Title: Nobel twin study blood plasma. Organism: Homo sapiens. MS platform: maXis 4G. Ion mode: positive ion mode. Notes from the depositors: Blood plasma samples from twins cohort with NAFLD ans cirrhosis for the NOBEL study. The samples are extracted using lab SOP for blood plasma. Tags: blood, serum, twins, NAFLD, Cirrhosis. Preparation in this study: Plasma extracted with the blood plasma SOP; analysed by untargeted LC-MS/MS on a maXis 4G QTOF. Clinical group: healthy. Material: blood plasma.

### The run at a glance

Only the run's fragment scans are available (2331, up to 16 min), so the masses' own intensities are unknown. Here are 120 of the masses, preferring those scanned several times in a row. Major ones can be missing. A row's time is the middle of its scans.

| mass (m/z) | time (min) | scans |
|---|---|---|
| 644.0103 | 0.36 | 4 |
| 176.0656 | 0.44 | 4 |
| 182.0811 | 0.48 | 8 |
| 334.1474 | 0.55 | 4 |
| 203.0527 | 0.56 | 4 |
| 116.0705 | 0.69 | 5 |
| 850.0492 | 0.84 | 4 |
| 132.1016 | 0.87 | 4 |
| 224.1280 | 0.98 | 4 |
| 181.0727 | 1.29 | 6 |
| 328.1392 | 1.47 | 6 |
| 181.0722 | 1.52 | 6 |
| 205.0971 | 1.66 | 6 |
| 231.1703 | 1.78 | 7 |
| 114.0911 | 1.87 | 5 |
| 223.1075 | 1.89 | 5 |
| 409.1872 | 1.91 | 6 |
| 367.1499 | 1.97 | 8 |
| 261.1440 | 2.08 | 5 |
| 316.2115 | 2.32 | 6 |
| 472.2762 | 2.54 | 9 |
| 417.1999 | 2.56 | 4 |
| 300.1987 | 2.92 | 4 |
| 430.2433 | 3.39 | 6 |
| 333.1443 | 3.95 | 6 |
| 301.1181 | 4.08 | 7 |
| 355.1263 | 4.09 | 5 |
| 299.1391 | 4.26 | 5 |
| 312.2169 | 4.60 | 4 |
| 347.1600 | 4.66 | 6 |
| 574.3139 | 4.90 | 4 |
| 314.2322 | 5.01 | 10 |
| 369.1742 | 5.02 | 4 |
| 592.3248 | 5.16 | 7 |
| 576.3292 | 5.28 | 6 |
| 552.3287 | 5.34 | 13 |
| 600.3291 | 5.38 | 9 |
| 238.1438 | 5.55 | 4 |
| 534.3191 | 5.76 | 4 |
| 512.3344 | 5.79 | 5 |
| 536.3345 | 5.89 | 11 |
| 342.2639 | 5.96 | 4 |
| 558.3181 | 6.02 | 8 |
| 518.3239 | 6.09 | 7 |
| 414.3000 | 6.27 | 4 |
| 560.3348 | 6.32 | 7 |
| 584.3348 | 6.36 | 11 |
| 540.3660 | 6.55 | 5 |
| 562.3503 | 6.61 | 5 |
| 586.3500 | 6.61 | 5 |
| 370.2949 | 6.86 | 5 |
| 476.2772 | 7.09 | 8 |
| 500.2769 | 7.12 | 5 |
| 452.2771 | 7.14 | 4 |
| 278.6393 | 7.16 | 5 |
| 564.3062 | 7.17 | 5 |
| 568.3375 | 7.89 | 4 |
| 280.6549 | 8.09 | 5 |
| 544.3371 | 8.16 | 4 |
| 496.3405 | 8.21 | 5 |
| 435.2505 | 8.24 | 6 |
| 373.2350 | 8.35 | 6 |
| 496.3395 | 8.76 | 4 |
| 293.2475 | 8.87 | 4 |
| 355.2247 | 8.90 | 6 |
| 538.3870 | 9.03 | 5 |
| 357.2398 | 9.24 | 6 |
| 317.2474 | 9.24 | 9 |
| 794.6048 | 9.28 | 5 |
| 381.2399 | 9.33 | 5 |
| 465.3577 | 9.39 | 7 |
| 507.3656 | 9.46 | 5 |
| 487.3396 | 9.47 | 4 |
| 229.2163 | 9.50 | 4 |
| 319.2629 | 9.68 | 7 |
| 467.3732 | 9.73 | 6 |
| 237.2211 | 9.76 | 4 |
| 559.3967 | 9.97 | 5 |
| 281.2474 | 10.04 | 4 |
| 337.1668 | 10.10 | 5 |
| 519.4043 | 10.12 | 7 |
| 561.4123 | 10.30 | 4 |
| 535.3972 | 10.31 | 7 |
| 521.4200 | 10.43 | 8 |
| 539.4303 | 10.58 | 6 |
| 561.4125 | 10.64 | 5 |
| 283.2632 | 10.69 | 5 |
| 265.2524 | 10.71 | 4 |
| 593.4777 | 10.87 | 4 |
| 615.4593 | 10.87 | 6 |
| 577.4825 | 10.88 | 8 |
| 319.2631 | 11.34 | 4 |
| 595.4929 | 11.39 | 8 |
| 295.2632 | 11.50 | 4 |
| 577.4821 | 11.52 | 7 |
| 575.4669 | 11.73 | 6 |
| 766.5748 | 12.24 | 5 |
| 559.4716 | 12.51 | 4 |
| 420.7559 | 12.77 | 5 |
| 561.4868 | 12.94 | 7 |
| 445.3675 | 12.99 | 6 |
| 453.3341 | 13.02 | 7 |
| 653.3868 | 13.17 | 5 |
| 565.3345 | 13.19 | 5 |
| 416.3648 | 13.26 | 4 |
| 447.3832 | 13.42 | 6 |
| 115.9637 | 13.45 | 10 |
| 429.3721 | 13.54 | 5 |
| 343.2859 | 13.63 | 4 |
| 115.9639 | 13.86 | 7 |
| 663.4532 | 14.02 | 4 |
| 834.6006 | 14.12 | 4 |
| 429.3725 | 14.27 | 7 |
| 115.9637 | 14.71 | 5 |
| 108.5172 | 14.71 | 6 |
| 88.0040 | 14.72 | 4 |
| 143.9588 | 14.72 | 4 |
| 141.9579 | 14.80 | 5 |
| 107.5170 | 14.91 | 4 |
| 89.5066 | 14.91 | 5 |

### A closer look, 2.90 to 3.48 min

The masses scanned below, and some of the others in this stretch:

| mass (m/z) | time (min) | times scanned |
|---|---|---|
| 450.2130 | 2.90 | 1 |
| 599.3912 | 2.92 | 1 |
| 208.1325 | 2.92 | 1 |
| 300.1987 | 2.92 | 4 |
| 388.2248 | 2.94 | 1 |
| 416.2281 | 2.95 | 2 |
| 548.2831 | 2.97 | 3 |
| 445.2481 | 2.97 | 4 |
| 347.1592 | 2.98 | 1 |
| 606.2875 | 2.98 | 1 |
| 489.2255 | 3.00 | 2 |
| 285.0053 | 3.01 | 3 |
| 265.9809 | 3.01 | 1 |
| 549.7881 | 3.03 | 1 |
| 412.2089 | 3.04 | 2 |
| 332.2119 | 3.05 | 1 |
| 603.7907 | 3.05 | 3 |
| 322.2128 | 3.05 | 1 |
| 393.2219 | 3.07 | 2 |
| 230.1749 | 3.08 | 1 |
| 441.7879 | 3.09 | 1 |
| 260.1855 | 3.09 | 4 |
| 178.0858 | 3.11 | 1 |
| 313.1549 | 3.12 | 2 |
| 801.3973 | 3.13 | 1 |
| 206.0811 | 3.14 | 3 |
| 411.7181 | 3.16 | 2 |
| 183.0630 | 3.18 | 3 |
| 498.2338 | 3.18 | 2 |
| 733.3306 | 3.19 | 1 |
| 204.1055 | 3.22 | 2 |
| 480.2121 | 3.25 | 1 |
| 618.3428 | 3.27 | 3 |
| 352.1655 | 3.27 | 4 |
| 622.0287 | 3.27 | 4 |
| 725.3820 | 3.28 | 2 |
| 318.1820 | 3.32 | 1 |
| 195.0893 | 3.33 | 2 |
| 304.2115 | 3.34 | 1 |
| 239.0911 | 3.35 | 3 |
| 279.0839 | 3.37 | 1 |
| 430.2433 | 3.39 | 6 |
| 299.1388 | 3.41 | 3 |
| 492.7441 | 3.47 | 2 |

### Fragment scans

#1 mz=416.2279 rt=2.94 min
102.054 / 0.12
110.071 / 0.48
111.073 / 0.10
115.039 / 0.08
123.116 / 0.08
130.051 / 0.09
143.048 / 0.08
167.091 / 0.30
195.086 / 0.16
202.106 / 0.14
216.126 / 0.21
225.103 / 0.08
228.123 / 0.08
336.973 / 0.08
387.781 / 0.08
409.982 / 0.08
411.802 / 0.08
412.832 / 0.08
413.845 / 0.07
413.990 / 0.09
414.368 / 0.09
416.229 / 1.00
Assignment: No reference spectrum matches. No confident formula. Fragments with one fitting formula: 167.091 C6H15O5+, 123.116 C9H15+, 110.071 C5H8N3+. Commonly read as 110.071 (histidine immonium), though other structures fit.

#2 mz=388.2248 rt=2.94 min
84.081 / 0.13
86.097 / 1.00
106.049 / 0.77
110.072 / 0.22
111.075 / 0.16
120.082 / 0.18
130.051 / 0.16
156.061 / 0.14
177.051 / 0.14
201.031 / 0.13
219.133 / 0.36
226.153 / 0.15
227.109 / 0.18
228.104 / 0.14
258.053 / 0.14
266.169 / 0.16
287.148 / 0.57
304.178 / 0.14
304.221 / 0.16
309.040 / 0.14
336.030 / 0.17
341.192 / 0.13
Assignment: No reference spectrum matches. No confident formula. Fragments with one fitting formula: 110.072 C5H8N3+, 84.081 C5H10N+. Commonly read as 110.072 (histidine immonium), though other structures fit.

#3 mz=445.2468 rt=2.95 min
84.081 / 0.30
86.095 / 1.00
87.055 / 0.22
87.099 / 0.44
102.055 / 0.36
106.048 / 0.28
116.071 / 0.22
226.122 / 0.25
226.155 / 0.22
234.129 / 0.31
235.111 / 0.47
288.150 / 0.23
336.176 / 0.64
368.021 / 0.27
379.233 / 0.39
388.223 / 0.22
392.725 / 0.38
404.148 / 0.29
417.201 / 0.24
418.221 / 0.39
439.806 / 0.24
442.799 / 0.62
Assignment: Ion formula probably C28H33N2O3+. This scan alone may not settle the call. Some main peaks are unassigned, so the spectrum may be mixed.

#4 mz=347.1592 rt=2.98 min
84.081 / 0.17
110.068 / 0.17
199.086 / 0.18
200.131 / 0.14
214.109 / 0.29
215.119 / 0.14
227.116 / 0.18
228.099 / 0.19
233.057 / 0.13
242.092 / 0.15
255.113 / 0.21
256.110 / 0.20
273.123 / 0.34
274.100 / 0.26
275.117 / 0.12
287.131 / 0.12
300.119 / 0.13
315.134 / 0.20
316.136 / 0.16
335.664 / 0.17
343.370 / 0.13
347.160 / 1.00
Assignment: Ion formula probably C18H23N2O5+. This scan alone may not settle the call.

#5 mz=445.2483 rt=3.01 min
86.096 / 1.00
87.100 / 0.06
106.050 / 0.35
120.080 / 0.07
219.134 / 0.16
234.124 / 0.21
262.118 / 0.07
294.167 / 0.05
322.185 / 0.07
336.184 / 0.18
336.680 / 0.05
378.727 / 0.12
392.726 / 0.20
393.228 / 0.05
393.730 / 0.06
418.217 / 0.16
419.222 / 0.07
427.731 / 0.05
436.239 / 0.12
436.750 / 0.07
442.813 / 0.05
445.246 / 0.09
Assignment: Ion formula probably C28H33N2O3+.
Fragment ions: 445.246 precursor; 120.080 C8H10N+; 106.050 C3H8NO3+; 86.096 C5H12N+

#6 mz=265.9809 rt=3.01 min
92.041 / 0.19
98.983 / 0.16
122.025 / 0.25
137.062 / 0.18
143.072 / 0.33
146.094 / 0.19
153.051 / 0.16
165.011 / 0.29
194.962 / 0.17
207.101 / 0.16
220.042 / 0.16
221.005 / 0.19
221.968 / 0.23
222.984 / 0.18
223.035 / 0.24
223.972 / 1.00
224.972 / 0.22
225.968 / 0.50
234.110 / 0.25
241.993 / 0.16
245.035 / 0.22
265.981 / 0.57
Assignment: Ion formula probably C11H9BrNO2+. This scan alone may not settle the call. Some main peaks are unassigned, so the spectrum may be mixed.

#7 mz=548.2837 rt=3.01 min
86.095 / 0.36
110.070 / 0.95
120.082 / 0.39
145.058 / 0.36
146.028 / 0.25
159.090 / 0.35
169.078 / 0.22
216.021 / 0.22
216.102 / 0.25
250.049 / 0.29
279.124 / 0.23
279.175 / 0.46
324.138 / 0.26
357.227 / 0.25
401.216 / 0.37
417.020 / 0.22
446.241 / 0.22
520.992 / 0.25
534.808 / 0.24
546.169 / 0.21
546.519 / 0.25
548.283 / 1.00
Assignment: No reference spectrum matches. No confident formula.

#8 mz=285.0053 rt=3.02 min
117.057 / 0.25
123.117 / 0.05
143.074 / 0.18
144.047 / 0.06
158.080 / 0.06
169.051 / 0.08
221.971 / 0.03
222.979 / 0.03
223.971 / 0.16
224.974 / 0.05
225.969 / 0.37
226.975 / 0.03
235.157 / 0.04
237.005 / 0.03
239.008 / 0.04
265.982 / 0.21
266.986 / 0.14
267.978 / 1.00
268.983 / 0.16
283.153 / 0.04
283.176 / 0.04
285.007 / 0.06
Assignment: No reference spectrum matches. No confident formula. Neutral losses: NH3 to 267.978.

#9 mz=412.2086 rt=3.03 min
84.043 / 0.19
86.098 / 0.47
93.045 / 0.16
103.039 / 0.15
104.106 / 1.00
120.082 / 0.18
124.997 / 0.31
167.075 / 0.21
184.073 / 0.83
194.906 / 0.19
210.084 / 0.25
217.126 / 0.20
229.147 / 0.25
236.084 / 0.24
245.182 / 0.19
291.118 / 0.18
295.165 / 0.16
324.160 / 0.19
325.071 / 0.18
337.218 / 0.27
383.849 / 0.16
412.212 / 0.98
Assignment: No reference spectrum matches. No confident formula. Fragments with one fitting formula: 103.039 C4H7O3+, 93.045 C5H5N2+.

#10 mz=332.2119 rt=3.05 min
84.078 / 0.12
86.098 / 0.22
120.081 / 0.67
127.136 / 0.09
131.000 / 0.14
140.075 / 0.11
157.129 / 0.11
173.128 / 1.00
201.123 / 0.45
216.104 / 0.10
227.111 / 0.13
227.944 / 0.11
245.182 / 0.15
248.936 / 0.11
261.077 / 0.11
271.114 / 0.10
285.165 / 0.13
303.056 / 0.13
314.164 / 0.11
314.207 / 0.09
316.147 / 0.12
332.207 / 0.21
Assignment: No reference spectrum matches. No confident formula.

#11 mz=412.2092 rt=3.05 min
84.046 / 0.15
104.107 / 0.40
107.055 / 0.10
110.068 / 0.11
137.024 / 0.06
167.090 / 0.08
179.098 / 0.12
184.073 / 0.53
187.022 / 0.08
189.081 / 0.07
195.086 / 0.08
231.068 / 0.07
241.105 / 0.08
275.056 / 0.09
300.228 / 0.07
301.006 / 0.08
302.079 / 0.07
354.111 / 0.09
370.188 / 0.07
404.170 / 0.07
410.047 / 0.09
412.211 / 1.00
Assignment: Ion formula probably C17H35NO8P+.

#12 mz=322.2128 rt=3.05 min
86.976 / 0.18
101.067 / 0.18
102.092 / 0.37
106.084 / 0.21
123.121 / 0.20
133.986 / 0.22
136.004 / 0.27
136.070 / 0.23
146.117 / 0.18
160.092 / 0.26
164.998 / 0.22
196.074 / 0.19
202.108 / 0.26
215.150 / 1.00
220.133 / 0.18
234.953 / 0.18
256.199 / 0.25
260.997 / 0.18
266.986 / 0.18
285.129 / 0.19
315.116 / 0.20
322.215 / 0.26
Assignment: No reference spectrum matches. No confident formula. Fragments with one fitting formula: 146.117 C7H16NO2+, 102.092 C5H12NO+.

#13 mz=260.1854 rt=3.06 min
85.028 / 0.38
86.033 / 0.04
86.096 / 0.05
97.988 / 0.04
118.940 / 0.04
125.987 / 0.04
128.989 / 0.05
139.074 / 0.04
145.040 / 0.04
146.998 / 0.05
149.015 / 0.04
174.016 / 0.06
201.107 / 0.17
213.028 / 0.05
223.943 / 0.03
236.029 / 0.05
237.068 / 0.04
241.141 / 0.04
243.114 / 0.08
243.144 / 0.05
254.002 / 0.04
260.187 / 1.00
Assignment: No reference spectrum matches. No confident formula. Fragments with one fitting formula: 86.096 C5H12N+, 85.028 C4H5O2+.

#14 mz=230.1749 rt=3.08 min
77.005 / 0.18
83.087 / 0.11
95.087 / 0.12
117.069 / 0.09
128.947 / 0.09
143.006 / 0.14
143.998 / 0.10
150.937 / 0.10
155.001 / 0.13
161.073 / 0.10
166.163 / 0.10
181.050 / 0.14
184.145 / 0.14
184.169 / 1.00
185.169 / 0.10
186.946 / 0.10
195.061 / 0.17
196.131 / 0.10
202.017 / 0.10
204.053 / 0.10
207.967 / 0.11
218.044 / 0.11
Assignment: Ion C12H24NO3+, likely [M+H]+ of C12H23NO3; structure open. Some main peaks are unassigned, so the spectrum may be mixed.

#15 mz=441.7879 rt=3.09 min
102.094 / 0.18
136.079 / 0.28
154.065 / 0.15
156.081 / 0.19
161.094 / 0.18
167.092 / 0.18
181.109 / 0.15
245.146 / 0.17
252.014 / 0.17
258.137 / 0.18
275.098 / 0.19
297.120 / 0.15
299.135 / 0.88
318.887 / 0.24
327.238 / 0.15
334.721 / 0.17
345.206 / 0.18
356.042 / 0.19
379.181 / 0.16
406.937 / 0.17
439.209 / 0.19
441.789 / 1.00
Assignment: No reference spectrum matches. No confident formula. Fragments with one fitting formula: 167.092 C7H11N4O+, 156.081 C11H10N+.

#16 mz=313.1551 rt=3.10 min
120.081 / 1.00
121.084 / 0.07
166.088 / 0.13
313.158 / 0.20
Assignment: Ion C18H21N2O3+, likely [M+H]+ of C18H20N2O3; structure open. This scan alone may not settle the call.
Fragment ions: 120.081 C8H10N+
Chance of each structure for C18H20N2O3 [M+H]+: Phe-Phe, NC(Cc1ccccc1)C(=O)NC(Cc1ccccc1)C(=O)O, p=32%; 3-phenyl-2-(2-phenylethylcarbamoylamino)propanoic acid, O=C(NCCc1ccccc1)NC(Cc1ccccc1)C(=O)O, p=7%; Cc1ccc(NC(=O)NC(Cc2ccccc2)C(=O)O)cc1C, p=3%; not listed, p=58%

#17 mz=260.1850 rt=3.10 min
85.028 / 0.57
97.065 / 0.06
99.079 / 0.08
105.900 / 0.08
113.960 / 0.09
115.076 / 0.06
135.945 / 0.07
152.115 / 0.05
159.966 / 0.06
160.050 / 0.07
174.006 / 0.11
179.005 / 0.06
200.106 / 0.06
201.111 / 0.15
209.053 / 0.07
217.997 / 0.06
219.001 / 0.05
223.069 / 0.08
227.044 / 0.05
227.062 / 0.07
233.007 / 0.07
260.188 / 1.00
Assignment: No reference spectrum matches. No confident formula. Neutral losses: C3H9N to 201.111. Fragments with one fitting formula: 97.065 C6H9O+.

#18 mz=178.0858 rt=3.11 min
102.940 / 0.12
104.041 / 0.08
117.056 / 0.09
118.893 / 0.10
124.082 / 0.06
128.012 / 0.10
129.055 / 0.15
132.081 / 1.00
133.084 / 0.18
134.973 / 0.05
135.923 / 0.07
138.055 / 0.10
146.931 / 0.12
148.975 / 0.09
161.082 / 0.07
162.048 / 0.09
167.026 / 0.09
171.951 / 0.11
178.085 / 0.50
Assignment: Ion formula probably C10H12NO2+.
Fragment ions: 178.085 precursor; 138.055 C7H8NO2+ (loss of C3H4); 132.081 C9H10N+ (loss of CH2O2)

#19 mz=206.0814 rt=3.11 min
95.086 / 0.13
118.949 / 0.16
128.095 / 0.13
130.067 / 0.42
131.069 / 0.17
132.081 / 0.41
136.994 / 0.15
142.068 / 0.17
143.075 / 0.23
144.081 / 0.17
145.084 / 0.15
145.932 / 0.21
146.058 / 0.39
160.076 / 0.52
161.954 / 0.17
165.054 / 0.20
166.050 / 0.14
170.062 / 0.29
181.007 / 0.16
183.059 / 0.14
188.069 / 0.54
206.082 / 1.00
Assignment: The ion is C11H12NO3+.

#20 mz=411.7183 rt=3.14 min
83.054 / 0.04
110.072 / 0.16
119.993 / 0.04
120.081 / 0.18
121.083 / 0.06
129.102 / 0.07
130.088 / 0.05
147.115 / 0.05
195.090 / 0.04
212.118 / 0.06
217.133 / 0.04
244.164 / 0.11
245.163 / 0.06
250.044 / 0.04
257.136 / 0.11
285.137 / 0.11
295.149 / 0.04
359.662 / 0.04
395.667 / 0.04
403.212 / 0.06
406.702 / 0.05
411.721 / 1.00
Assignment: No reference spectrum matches. No confident formula. Fragments with one fitting formula: 129.102 C6H13N2O+, 120.081 C8H10N+. Commonly read as 120.081 (phenylalanine immonium), though other structures fit.

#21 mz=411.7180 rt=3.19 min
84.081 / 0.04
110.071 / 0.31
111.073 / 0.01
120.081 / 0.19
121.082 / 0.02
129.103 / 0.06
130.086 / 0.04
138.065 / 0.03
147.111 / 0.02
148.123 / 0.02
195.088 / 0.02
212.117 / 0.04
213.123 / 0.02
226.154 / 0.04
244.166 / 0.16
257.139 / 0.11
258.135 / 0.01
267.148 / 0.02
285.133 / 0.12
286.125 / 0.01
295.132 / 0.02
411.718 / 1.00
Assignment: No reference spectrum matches. No confident formula. Fragments with one fitting formula: 130.086 C6H12NO2+, 120.081 C8H10N+, 110.071 C5H8N3+, 84.081 C5H10N+. Commonly read as 120.081 (phenylalanine immonium), 110.071 (histidine immonium), though other structures fit.

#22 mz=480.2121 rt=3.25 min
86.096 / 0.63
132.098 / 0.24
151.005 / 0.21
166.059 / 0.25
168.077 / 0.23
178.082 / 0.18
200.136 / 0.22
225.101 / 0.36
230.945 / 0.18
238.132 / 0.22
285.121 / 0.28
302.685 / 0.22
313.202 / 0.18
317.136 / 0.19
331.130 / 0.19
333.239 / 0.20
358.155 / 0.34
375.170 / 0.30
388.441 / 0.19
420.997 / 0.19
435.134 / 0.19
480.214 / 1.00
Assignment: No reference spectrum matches. No confident formula. Fragments with one fitting formula: 86.096 C5H12N+. Commonly read as 86.096 (leucine or isoleucine immonium), though other structures fit.

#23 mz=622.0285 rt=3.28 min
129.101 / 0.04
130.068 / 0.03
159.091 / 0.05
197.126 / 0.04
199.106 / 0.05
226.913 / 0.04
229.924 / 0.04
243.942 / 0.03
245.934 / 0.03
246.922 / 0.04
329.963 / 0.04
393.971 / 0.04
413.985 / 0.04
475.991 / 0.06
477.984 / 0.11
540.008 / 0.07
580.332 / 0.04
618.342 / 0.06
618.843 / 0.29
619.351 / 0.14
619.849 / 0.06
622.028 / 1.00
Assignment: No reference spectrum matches. No confident formula. Fragments with one fitting formula: 159.091 C10H11N2+. Commonly read as 159.091 (tryptophan immonium), though other structures fit.

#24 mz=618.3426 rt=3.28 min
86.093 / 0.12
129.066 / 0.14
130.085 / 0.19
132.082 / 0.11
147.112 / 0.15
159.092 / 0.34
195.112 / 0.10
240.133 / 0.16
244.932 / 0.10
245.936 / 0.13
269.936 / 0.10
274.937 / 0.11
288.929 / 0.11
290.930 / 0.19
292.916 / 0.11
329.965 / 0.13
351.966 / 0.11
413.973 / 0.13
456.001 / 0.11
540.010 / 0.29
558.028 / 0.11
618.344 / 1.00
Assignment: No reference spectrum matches. No confident formula. Fragments with one fitting formula: 159.092 C10H11N2+, 147.112 C6H15N2O2+, 129.066 C5H9N2O2+. Commonly read as 159.092 (tryptophan immonium), though other structures fit.

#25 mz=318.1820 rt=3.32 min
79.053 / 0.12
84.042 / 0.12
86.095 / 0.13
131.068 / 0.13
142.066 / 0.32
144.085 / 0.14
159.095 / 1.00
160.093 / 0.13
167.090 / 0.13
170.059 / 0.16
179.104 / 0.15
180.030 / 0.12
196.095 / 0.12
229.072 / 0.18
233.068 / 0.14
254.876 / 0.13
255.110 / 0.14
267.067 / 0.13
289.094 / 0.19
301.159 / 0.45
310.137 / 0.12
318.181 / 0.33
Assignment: The ion is C17H24N3O3+. This scan alone may not settle the call. Some main peaks are unassigned, so the spectrum may be mixed.

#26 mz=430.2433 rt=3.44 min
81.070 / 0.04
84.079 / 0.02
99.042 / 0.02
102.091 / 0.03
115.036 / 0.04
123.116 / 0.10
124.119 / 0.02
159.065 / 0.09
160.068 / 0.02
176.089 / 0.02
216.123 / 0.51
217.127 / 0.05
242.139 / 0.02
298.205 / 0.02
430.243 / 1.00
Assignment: Ion C21H36NO8+, likely [M+H]+ of C21H35NO8; structure open.
Fragment ions: 430.243 precursor; 216.123 C10H18NO4+; 159.065 C7H11O4+; 123.116 C9H15+; 102.091 C5H12NO+; 81.070 C6H9+
Chance of each structure for C21H35NO8 [M+H]+: COC(=O)CCC(=O)OCCN1C(C)(C)CC(OC(=O)CCC(=O)OC)CC1(C)C, p=55%; not listed, p=45%

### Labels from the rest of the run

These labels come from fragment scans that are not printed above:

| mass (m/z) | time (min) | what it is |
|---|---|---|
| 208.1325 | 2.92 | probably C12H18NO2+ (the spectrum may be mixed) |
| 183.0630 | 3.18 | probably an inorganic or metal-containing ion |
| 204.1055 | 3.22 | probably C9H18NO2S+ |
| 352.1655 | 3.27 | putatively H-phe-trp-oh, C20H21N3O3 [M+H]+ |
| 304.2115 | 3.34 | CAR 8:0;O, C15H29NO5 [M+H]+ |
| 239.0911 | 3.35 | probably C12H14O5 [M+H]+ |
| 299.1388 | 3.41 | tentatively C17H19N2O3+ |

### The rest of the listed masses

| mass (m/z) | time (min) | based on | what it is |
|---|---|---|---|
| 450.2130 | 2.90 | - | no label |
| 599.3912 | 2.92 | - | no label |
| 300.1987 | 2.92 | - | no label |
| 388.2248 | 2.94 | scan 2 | no label |
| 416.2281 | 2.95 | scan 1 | no label |
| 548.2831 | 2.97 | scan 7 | no label |
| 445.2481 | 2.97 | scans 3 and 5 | tentatively C28H33N2O3+ (the spectrum may be mixed) |
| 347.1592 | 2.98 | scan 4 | tentatively C18H23N2O5+ |
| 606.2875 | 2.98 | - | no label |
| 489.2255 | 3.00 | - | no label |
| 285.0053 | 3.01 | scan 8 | no label |
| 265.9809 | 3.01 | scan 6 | tentatively C11H9BrNO2+ (the spectrum may be mixed) |
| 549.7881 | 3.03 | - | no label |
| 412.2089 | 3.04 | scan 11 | tentatively C17H35NO8P+ |
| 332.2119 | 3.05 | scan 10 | no label |
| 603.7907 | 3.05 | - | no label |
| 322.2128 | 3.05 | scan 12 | no label |
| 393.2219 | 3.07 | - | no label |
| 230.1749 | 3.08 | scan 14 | probably C12H23NO3 [M+H]+ (the spectrum may be mixed) |
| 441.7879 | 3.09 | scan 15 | no label |
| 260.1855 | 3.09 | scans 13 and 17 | no label |
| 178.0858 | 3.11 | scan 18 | tentatively C10H12NO2+ |
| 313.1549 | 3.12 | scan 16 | probably C18H20N2O3 [M+H]+ |
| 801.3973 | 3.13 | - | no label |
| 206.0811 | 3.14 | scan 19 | probably C11H12NO3+ |
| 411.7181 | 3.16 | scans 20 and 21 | no label |
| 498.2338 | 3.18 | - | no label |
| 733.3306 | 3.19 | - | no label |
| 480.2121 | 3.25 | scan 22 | no label |
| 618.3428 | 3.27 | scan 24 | no label |
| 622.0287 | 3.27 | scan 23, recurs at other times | no label (perhaps background, or a peak's tail) |
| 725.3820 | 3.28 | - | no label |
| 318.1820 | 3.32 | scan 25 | probably C17H24N3O3+ (the spectrum may be mixed) |
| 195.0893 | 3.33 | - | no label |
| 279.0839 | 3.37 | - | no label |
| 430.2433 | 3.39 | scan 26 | probably C21H35NO8 [M+H]+ |
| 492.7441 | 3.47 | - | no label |